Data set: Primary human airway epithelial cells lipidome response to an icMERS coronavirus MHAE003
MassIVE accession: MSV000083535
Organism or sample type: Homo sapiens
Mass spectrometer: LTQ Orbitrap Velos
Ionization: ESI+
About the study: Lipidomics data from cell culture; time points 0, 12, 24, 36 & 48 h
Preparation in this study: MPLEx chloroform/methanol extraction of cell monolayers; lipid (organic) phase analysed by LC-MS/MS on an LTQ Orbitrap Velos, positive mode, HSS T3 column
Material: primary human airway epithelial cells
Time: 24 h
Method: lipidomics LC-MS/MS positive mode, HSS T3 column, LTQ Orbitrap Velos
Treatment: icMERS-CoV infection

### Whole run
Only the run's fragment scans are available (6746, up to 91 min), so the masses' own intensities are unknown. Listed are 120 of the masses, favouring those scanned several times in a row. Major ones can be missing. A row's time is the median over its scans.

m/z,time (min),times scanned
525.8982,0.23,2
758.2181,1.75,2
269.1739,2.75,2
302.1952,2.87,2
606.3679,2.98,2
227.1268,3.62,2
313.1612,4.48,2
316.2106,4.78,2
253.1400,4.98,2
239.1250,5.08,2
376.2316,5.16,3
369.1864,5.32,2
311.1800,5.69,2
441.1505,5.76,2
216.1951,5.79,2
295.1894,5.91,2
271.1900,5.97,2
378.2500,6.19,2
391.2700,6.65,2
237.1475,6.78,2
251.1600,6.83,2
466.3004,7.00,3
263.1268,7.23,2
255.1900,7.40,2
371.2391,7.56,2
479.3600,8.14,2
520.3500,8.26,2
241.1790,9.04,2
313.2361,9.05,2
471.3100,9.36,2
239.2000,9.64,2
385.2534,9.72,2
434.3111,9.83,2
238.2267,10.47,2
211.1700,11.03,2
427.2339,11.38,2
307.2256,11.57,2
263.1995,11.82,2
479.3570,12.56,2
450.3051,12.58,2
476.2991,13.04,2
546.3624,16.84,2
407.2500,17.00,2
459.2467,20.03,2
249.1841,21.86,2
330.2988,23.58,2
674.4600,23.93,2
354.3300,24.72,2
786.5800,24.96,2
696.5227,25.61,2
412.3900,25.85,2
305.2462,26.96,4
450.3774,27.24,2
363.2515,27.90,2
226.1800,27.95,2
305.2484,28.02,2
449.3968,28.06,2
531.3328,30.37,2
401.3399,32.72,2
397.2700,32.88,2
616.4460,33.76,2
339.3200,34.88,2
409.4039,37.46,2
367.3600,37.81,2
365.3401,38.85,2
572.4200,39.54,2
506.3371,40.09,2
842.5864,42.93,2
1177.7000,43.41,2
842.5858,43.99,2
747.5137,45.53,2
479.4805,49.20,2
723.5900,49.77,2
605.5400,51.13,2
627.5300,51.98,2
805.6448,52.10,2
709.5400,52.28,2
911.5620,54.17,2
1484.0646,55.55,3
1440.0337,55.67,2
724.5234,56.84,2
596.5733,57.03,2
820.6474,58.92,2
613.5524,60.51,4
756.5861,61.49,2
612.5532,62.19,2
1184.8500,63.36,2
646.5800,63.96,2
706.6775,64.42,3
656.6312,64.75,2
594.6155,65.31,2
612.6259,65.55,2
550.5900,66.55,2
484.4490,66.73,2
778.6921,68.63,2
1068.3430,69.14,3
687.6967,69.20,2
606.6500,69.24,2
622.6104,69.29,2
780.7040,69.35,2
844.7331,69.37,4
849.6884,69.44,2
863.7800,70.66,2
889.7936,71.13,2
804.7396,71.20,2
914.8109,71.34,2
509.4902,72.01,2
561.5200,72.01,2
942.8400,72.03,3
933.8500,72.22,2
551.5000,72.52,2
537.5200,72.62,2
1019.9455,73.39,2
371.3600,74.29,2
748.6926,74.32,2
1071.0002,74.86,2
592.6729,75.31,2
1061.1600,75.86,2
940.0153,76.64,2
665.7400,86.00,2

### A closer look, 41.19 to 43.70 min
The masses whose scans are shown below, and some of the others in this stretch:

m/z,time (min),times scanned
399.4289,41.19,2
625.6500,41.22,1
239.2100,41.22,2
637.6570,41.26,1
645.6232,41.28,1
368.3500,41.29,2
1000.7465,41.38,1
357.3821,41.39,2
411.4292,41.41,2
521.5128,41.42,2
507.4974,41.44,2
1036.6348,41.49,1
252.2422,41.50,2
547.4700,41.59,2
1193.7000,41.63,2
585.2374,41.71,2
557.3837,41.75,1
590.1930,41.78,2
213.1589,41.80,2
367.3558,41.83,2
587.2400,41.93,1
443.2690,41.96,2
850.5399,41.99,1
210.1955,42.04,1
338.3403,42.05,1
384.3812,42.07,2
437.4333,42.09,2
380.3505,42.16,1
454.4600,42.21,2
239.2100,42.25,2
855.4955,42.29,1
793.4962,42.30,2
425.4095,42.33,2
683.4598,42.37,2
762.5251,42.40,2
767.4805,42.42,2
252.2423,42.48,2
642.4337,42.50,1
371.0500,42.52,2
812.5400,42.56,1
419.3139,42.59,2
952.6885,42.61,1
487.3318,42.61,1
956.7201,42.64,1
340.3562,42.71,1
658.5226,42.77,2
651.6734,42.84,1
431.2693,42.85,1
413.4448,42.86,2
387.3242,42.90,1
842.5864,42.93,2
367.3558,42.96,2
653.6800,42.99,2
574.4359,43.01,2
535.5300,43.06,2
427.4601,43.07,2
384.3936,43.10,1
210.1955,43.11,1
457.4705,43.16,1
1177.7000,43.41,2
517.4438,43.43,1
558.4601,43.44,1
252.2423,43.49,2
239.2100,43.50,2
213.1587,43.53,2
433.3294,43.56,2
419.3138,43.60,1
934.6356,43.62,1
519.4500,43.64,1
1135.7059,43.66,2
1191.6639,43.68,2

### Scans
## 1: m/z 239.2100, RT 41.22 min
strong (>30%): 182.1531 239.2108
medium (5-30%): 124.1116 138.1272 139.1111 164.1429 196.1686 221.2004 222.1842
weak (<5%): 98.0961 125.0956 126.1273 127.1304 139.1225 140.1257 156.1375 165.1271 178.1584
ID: C14H27N2O+; most likely C14H26N2O as [M+H]+. No structure assigned. Confidence 0.71.
Annotated peaks:
  239.2108 = C14H27N2O+ precursor
  222.1842 = C14H24NO+ (NH3 lost)
  221.2004 = C14H25N2+ (H2O lost)
  196.1686 = C12H22NO+ (C2H5N lost)
  182.1531 = C11H20NO+ (C3H7N lost)
  178.1584 = C12H20N+ (C2H7NO lost)
  164.1429 = C11H18N+ (C3H9NO lost)
  139.1225 = C8H15N2+
  139.1111 = C9H15O+
  138.1272 = C9H16N+
  126.1273 = C8H16N+
  125.0956 = C8H13O+
  124.1116 = C8H14N+
  98.0961 = C6H12N+

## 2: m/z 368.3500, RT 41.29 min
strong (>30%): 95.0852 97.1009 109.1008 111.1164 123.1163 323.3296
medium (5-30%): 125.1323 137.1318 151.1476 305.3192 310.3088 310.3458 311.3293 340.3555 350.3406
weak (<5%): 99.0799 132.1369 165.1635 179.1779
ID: Tentative composition C23H46NO2+. Confidence 0.59.
Annotated peaks:
  350.3406 = C23H44NO+ (H2O lost)
  340.3555 = C22H46NO+ (CO lost)
  323.3296 = C22H43O+ (CH3NO lost)
  311.3293 = C21H43O+ (C2H3NO lost)
  310.3458 = C21H44N+ (C2H2O2 lost)
  310.3088 = C20H40NO+ (C3H6O lost)
  305.3192 = C22H41+ (CH5NO2 lost)
  165.1635 = C12H21+
  151.1476 = C11H19+
  137.1318 = C10H17+
  125.1323 = C9H17+
  123.1163 = C9H15+
  111.1164 = C8H15+
  109.1008 = C8H13+
  99.0799 = C6H11O+
  97.1009 = C7H13+
  95.0852 = C7H11+

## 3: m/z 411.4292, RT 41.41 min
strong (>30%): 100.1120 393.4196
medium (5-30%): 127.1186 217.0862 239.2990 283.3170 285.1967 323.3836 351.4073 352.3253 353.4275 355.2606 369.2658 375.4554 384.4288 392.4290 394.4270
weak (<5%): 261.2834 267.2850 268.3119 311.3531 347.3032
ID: Tentative composition C26H55N2O+. Confidence 0.61.
Annotated peaks:
  393.4196 = C26H53N2+ (H2O lost)
  100.1120 = C6H14N+

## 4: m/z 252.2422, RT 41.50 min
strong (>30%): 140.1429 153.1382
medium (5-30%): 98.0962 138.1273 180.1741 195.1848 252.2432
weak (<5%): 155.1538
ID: C15H30N3+; most likely C15H29N3 as [M+H]+. No structure assigned. Confidence 0.98.
Annotated peaks:
  252.2432 = C15H30N3+ precursor
  195.1848 = C12H23N2+ (C3H7N lost)
  180.1741 = C12H22N+ (C3H8N2 lost)
  155.1538 = C9H19N2+ (C6H11N lost)
  153.1382 = C9H17N2+ (C6H13N lost)
  140.1429 = C9H18N+
  138.1273 = C9H16N+
  98.0962 = C6H12N+

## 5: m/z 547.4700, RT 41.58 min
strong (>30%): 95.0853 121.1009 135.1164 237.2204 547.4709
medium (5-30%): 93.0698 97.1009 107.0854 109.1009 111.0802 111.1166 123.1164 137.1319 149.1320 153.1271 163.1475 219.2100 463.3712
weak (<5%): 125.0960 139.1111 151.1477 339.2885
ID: C35H63O4+; most likely C35H64O5 as [M+H-H2O]+. No structure assigned. Confidence 0.91. Class: Glycerolipids.
Annotated peaks:
  547.4709 = C35H63O4+ precursor
  339.2885 = C21H39O3+
  237.2204 = C16H29O+
  219.2100 = C16H27+
  163.1475 = C12H19+
  153.1271 = C10H17O+
  151.1477 = C11H19+
  149.1320 = C11H17+
  139.1111 = C9H15O+
  137.1319 = C10H17+
  135.1164 = C10H15+
  125.0960 = C8H13O+
  123.1164 = C9H15+
  121.1009 = C9H13+
  111.1166 = C8H15+
  111.0802 = C7H11O+
  109.1009 = C8H13+
  107.0854 = C8H11+
  97.1009 = C7H13+
  95.0853 = C7H11+
  93.0698 = C7H9+

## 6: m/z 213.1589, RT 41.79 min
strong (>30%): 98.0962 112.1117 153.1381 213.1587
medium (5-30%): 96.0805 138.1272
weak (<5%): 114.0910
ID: C11H21N2O2+; most likely C11H20N2O2 as [M+H]+. No structure assigned. Confidence 0.90.
Annotated peaks:
  213.1587 = C11H21N2O2+ precursor
  153.1381 = C9H17N2+ (C2H4O2 lost)
  138.1272 = C9H16N+ (C2H5NO2 lost)
  112.1117 = C7H14N+
  98.0962 = C6H12N+
  96.0805 = C6H10N+

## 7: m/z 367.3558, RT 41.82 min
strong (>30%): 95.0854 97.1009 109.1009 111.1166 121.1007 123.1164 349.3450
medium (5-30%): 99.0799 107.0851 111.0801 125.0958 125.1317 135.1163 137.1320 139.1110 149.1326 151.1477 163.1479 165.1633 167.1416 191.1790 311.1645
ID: Formula only (level 4): C24H46O2, [M+H]+.
Annotated peaks:
  349.3450 = C24H45O+ (H2O lost)
  191.1790 = C14H23+
  167.1416 = C11H19O+
  165.1633 = C12H21+
  163.1479 = C12H19+
  151.1477 = C11H19+
  149.1326 = C11H17+
  139.1110 = C9H15O+
  137.1320 = C10H17+
  135.1163 = C10H15+
  125.1317 = C9H17+
  125.0958 = C8H13O+
  123.1164 = C9H15+
  121.1007 = C9H13+
  111.1166 = C8H15+
  111.0801 = C7H11O+
  109.1009 = C8H13+
  107.0851 = C8H11+
  99.0799 = C6H11O+
  97.1009 = C7H13+
  95.0854 = C7H11+

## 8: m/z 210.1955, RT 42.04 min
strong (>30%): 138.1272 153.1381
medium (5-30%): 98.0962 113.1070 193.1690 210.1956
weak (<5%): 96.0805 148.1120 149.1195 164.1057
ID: C12H24N3+; most likely C12H23N3 as [M+H]+. No structure assigned. Confidence 0.85.
Annotated peaks:
  210.1956 = C12H24N3+ precursor
  193.1690 = C12H21N2+ (NH3 lost)
  153.1381 = C9H17N2+ (C3H7N lost)
  138.1272 = C9H16N+ (C3H8N2 lost)
  113.1070 = C6H13N2+ (C6H11N lost)
  98.0962 = C6H12N+
  96.0805 = C6H10N+

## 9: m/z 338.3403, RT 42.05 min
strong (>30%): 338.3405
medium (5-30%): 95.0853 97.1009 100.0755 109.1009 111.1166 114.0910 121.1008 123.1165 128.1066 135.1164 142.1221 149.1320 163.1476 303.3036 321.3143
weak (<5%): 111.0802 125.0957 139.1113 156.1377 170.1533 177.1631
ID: C22H43NO, seen as [M+H]+: FA 22:1 amide. The chain is known only by its carbons and double bonds. (fatty acid amide).
Annotated peaks:
  338.3405 = C22H44NO+ precursor
  321.3143 = C22H41O+ (NH3 lost)
  303.3036 = C22H39+ (H2O + NH3 lost)
  177.1631 = C13H21+
  170.1533 = C10H20NO+
  163.1476 = C12H19+
  156.1377 = C9H18NO+
  149.1320 = C11H17+
  142.1221 = C8H16NO+
  139.1113 = C9H15O+
  135.1164 = C10H15+
  128.1066 = C7H14NO+
  123.1165 = C9H15+
  121.1008 = C9H13+
  114.0910 = C6H12NO+
  111.1166 = C8H15+
  109.1009 = C8H13+
  97.1009 = C7H13+

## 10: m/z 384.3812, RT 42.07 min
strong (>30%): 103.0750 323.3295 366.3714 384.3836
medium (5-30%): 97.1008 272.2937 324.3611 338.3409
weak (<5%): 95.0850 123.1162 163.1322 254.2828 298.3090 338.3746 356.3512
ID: C24H50NO2+; most likely C24H49NO2 as [M+H]+. No structure assigned. Confidence 0.85.
Annotated peaks:
  384.3836 = C24H50NO2+ precursor
  366.3714 = C24H48NO+ (H2O lost)
  338.3409 = C22H44NO+ (C2H6O lost)
  324.3611 = C22H46N+ (C2H4O2 lost)
  323.3295 = C22H43O+ (C2H7NO lost)
  298.3090 = C19H40NO+ (C5H10O lost)
  272.2937 = C17H38NO+
  103.0750 = C5H11O2+
  97.1008 = C7H13+
  95.0850 = C7H11+

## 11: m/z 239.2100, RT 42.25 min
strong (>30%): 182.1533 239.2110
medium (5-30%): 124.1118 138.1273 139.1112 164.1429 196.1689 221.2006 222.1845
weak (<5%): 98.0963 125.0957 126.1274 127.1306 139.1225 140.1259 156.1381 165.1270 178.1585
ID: C14H27N2O+; most likely C14H26N2O as [M+H]+. No structure assigned. Confidence 0.72.
Annotated peaks:
  239.2110 = C14H27N2O+ precursor
  222.1845 = C14H24NO+ (NH3 lost)
  221.2006 = C14H25N2+ (H2O lost)
  196.1689 = C12H22NO+ (C2H5N lost)
  182.1533 = C11H20NO+ (C3H7N lost)
  178.1585 = C12H20N+ (C2H7NO lost)
  164.1429 = C11H18N+ (C3H9NO lost)
  139.1225 = C8H15N2+
  139.1112 = C9H15O+
  138.1273 = C9H16N+
  126.1274 = C8H16N+
  125.0957 = C8H13O+
  124.1118 = C8H14N+
  98.0963 = C6H12N+

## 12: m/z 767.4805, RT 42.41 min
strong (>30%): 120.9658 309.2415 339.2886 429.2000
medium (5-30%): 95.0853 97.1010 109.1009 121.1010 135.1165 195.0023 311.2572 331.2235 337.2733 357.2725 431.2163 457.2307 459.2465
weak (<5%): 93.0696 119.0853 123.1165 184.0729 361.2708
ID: C40H73NaO10P+; most likely C40H73O10P as [M+Na]+. No structure assigned. Confidence 0.93. Class: Glycerophospholipids.
Annotated peaks:
  459.2465 = C21H41NaO7P+
  457.2307 = C21H39NaO7P+
  339.2886 = C21H39O3+
  337.2733 = C21H37O3+
  331.2235 = C19H32NaO3+
  311.2572 = C19H35O3+
  309.2415 = C19H33O3+
  195.0023 = C3H9NaO6P+
  135.1165 = C10H15+
  121.1010 = C9H13+
  109.1009 = C8H13+
  97.1010 = C7H13+
  95.0853 = C7H11+

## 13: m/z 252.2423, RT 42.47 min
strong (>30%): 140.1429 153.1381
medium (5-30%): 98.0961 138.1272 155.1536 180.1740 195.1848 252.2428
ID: C15H30N3+; most likely C15H29N3 as [M+H]+. No structure assigned. Confidence 0.98.
Annotated peaks:
  252.2428 = C15H30N3+ precursor
  195.1848 = C12H23N2+ (C3H7N lost)
  180.1740 = C12H22N+ (C3H8N2 lost)
  155.1536 = C9H19N2+ (C6H11N lost)
  153.1381 = C9H17N2+ (C6H13N lost)
  140.1429 = C9H18N+
  138.1272 = C9H16N+
  98.0961 = C6H12N+

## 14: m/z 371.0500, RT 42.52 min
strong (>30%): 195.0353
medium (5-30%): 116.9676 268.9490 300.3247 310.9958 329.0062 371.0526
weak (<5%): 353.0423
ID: Formula candidates: C15H16O9P+, score 0.65. The first would be C15H15O9P as [M+H]+. Assuming C15H16O9P+: assigned ions: 353.0423 C15H14O8P+, 329.0062 C12H10O9P+, 310.9958 C12H8O8P+. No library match.

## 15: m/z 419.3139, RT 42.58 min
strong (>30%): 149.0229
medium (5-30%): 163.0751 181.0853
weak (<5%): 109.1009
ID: Tentative composition C26H43O4+. Confidence 0.88.
Annotated peaks:
  181.0853 = C10H13O3+
  163.0751 = C10H11O2+
  149.0229 = C8H5O3+
  109.1009 = C8H13+

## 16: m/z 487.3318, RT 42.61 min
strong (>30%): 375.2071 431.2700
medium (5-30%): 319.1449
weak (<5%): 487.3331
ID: C30H48O3P+; most likely C30H47O3P as [M+H]+. No structure assigned. Confidence 0.97. Class: Benzene and substituted derivatives.
Candidates for C30H47O3P [M+H]+, with the chance of each:
  CCP(=O)(Oc1ccc(C(C)(C)C)cc1C(C)(C)C)Oc1ccc(C(C)(C)C)cc1C(C)(C)C (in silico) (8%)
  bis(2,4-ditert-butyl-6-methylphenyl) hydrogen phosphite, Cc1cc(C(C)(C)C)cc(C(C)(C)C)c1OP(O)Oc1c(C)cc(C(C)(C)C)cc1C(C)(C)C (6%)
  bis(2,4-ditert-butylphenyl) ethyl phosphite, CCOP(Oc1ccc(C(C)(C)C)cc1C(C)(C)C)Oc1ccc(C(C)(C)C)cc1C(C)(C)C (4%)
  bis(2,6-ditert-butyl-4-methylphenyl) hydrogen phosphite, Cc1cc(C(C)(C)C)c(OP(O)Oc2c(C(C)(C)C)cc(C)cc2C(C)(C)C)c(C(C)(C)C)c1 (4%)
  none of these (78%)
Annotated peaks:
  487.3331 = C30H48O3P+ precursor
  431.2700 = C26H40O3P+ (C4H8 lost)
  375.2071 = C22H32O3P+
  319.1449 = C18H24O3P+

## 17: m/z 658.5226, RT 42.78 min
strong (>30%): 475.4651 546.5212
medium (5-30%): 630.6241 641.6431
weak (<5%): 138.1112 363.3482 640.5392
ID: Likely inorganic or metal-containing ion. Confidence 0.65.

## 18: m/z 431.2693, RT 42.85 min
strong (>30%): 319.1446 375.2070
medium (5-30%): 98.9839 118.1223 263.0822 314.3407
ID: Precursor loses C4H8 to 375.2070. Fragments with one fitting formula: 118.1223 C6H16NO+. No confident formula. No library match.

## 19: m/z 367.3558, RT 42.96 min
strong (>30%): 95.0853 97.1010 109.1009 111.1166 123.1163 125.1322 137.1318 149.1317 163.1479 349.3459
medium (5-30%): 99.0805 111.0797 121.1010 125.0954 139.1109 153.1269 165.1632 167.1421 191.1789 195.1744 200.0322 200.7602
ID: C24H47O2+; most likely C24H46O2 as [M+H]+. No structure assigned. Confidence 0.91.
Annotated peaks:
  349.3459 = C24H45O+ (H2O lost)
  195.1744 = C13H23O+
  191.1789 = C14H23+
  167.1421 = C11H19O+
  165.1632 = C12H21+
  163.1479 = C12H19+
  153.1269 = C10H17O+
  149.1317 = C11H17+
  139.1109 = C9H15O+
  137.1318 = C10H17+
  125.1322 = C9H17+
  125.0954 = C8H13O+
  123.1163 = C9H15+
  121.1010 = C9H13+
  111.1166 = C8H15+
  111.0797 = C7H11O+
  109.1009 = C8H13+
  99.0805 = C6H11O+
  97.1010 = C7H13+
  95.0853 = C7H11+

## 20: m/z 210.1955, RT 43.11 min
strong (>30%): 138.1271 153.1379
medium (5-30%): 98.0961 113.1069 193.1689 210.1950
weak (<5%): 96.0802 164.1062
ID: C12H24N3+; most likely C12H23N3 as [M+H]+. No structure assigned. Confidence 0.85.
Annotated peaks:
  210.1950 = C12H24N3+ precursor
  193.1689 = C12H21N2+ (NH3 lost)
  153.1379 = C9H17N2+ (C3H7N lost)
  138.1271 = C9H16N+ (C3H8N2 lost)
  113.1069 = C6H13N2+ (C6H11N lost)
  98.0961 = C6H12N+

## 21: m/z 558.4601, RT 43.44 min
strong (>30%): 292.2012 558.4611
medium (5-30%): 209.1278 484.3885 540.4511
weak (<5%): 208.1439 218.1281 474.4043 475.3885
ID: C34H60N3O3+; most likely C34H59N3O3 as [M+H]+. No structure assigned. Confidence 0.95.
Annotated peaks:
  558.4611 = C34H60N3O3+ precursor
  540.4511 = C34H58N3O2+ (H2O lost)
  484.3885 = C30H50N3O2+ (C4H10O lost)
  475.3885 = C29H51N2O3+ (C5H9N lost)
  474.4043 = C29H52N3O2+ (C5H8O lost)
  292.2012 = C16H26N3O2+
  209.1278 = C11H17N2O2+

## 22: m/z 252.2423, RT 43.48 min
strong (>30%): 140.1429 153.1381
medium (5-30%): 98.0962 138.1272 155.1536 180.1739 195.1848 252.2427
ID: C15H30N3+; most likely C15H29N3 as [M+H]+. No structure assigned. Confidence 0.98.
Annotated peaks:
  252.2427 = C15H30N3+ precursor
  195.1848 = C12H23N2+ (C3H7N lost)
  180.1739 = C12H22N+ (C3H8N2 lost)
  155.1536 = C9H19N2+ (C6H11N lost)
  153.1381 = C9H17N2+ (C6H13N lost)
  140.1429 = C9H18N+
  138.1272 = C9H16N+
  98.0962 = C6H12N+

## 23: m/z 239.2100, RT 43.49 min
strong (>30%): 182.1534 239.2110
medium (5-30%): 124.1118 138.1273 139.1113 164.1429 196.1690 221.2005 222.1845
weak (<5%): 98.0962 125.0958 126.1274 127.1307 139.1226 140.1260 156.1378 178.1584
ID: C14H27N2O+; most likely C14H26N2O as [M+H]+. No structure assigned. Confidence 0.72.
Annotated peaks:
  239.2110 = C14H27N2O+ precursor
  222.1845 = C14H24NO+ (NH3 lost)
  221.2005 = C14H25N2+ (H2O lost)
  196.1690 = C12H22NO+ (C2H5N lost)
  182.1534 = C11H20NO+ (C3H7N lost)
  178.1584 = C12H20N+ (C2H7NO lost)
  164.1429 = C11H18N+ (C3H9NO lost)
  139.1226 = C8H15N2+
  139.1113 = C9H15O+
  138.1273 = C9H16N+
  126.1274 = C8H16N+
  125.0958 = C8H13O+
  124.1118 = C8H14N+
  98.0962 = C6H12N+

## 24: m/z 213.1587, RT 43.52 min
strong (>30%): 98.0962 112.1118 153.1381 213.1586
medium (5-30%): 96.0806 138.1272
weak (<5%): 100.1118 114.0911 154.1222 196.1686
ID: C11H21N2O2+; most likely C11H20N2O2 as [M+H]+. No structure assigned. Confidence 0.90.
Annotated peaks:
  213.1586 = C11H21N2O2+ precursor
  153.1381 = C9H17N2+ (C2H4O2 lost)
  138.1272 = C9H16N+ (C2H5NO2 lost)
  114.0911 = C6H12NO+ (C5H9NO lost)
  112.1118 = C7H14N+
  98.0962 = C6H12N+
  96.0806 = C6H10N+

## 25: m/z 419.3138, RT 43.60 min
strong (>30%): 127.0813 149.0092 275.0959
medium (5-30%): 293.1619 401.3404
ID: Composition C26H43O4+; not identified further. A better scan would help confirm this. Much of the strong signal is not assigned to this ion.

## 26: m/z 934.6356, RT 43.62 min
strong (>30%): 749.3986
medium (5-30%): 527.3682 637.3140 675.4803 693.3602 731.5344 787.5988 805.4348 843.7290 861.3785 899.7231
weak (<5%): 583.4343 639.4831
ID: Tentative composition C56H88NO10+. A better scan would help confirm this. Much of the strong signal is not assigned to this ion.

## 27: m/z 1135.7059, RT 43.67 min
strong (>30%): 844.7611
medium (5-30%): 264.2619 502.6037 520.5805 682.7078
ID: C57H103N2O20+; most likely C57H104N2O21 as [M+H-H2O]+. No structure assigned. A better scan would help confirm this. Confidence 0.75.
Candidates for C57H104N2O21 [M+H-H2O]+, with the chance of each:
  GM3 d18:1/16:0, CCCCCCCCCCCCCC=CC(O)C(COC1OC(CO)C(OC2OC(CO)C(O)C(OC3(C(=O)O)CC(O)C(NC(C)=O)C(C(O)C(O)CO)O3)C2O)C(O)C1O)NC(=O)CCCCCCCCCCCCCCC (21%)
  none of these (79%)

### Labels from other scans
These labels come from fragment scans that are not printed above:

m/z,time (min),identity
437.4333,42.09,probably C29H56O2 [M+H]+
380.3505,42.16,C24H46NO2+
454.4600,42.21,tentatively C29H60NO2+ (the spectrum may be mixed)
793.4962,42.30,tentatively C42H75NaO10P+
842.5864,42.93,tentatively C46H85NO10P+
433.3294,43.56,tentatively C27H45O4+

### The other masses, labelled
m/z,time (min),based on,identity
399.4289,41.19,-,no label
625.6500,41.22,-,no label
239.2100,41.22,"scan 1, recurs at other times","probably C14H26N2O [M+H]+ (perhaps background, or a peak's tail)"
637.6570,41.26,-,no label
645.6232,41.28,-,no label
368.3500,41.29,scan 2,tentatively C23H46NO2+
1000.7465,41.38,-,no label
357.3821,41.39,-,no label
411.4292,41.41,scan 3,tentatively C26H55N2O+
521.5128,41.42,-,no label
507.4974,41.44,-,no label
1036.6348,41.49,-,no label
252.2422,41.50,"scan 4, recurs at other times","probably C15H29N3 [M+H]+ (perhaps background, or a peak's tail)"
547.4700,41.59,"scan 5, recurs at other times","probably C35H64O5 [M+H-H2O]+ (perhaps background, or a peak's tail)"
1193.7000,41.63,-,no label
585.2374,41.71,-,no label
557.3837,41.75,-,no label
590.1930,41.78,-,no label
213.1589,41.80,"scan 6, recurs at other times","probably C11H20N2O2 [M+H]+ (perhaps background, or a peak's tail)"
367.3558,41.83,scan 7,probably C24H46O2 [M+H]+
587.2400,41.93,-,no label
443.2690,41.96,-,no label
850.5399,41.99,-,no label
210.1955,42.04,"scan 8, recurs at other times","probably C12H23N3 [M+H]+ (perhaps background, or a peak's tail)"
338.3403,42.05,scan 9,"putatively FA 22:1 amide, C22H43NO [M+H]+, usually a lab contaminant"
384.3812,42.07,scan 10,probably C24H49NO2 [M+H]+
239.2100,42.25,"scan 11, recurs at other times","probably C14H26N2O [M+H]+ (perhaps background, or a peak's tail)"
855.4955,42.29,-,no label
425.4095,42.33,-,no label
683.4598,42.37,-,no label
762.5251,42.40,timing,probably [M+NH4]+ of the molecule that gives 767.4805 (C40H73O10P)
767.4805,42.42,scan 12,probably C40H73O10P [M+Na]+
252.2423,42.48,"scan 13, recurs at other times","probably C15H29N3 [M+H]+ (perhaps background, or a peak's tail)"
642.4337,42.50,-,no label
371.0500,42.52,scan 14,no label
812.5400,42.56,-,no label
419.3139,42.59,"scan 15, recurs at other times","tentatively C26H43O4+ (perhaps background, or a peak's tail)"
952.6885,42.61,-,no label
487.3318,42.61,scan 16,probably C30H47O3P [M+H]+
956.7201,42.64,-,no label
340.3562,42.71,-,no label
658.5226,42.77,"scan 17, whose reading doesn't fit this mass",no label
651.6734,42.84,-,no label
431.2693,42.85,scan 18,no label
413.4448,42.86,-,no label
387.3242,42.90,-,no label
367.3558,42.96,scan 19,probably C24H46O2 [M+H]+
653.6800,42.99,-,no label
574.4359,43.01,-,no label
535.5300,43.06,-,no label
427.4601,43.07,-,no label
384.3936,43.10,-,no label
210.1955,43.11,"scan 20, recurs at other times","probably C12H23N3 [M+H]+ (perhaps background, or a peak's tail)"
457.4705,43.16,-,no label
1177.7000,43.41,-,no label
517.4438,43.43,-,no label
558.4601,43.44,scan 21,probably C34H59N3O3 [M+H]+
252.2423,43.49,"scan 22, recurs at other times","probably C15H29N3 [M+H]+ (perhaps background, or a peak's tail)"
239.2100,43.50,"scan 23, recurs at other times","probably C14H26N2O [M+H]+ (perhaps background, or a peak's tail)"
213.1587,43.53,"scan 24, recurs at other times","probably C11H20N2O2 [M+H]+ (perhaps background, or a peak's tail)"
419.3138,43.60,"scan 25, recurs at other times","probably C26H43O4+ (the spectrum may be mixed) (perhaps background, or a peak's tail)"
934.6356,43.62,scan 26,tentatively C56H88NO10+ (the spectrum may be mixed)
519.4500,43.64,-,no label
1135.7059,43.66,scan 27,probably C57H104N2O21 [M+H-H2O]+
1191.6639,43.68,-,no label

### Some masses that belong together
- At 42.42 min, 2 masses probably come from one molecule, C40H73O10P: 767.4805 [M+Na]+ and 762.5251 [M+NH4]+.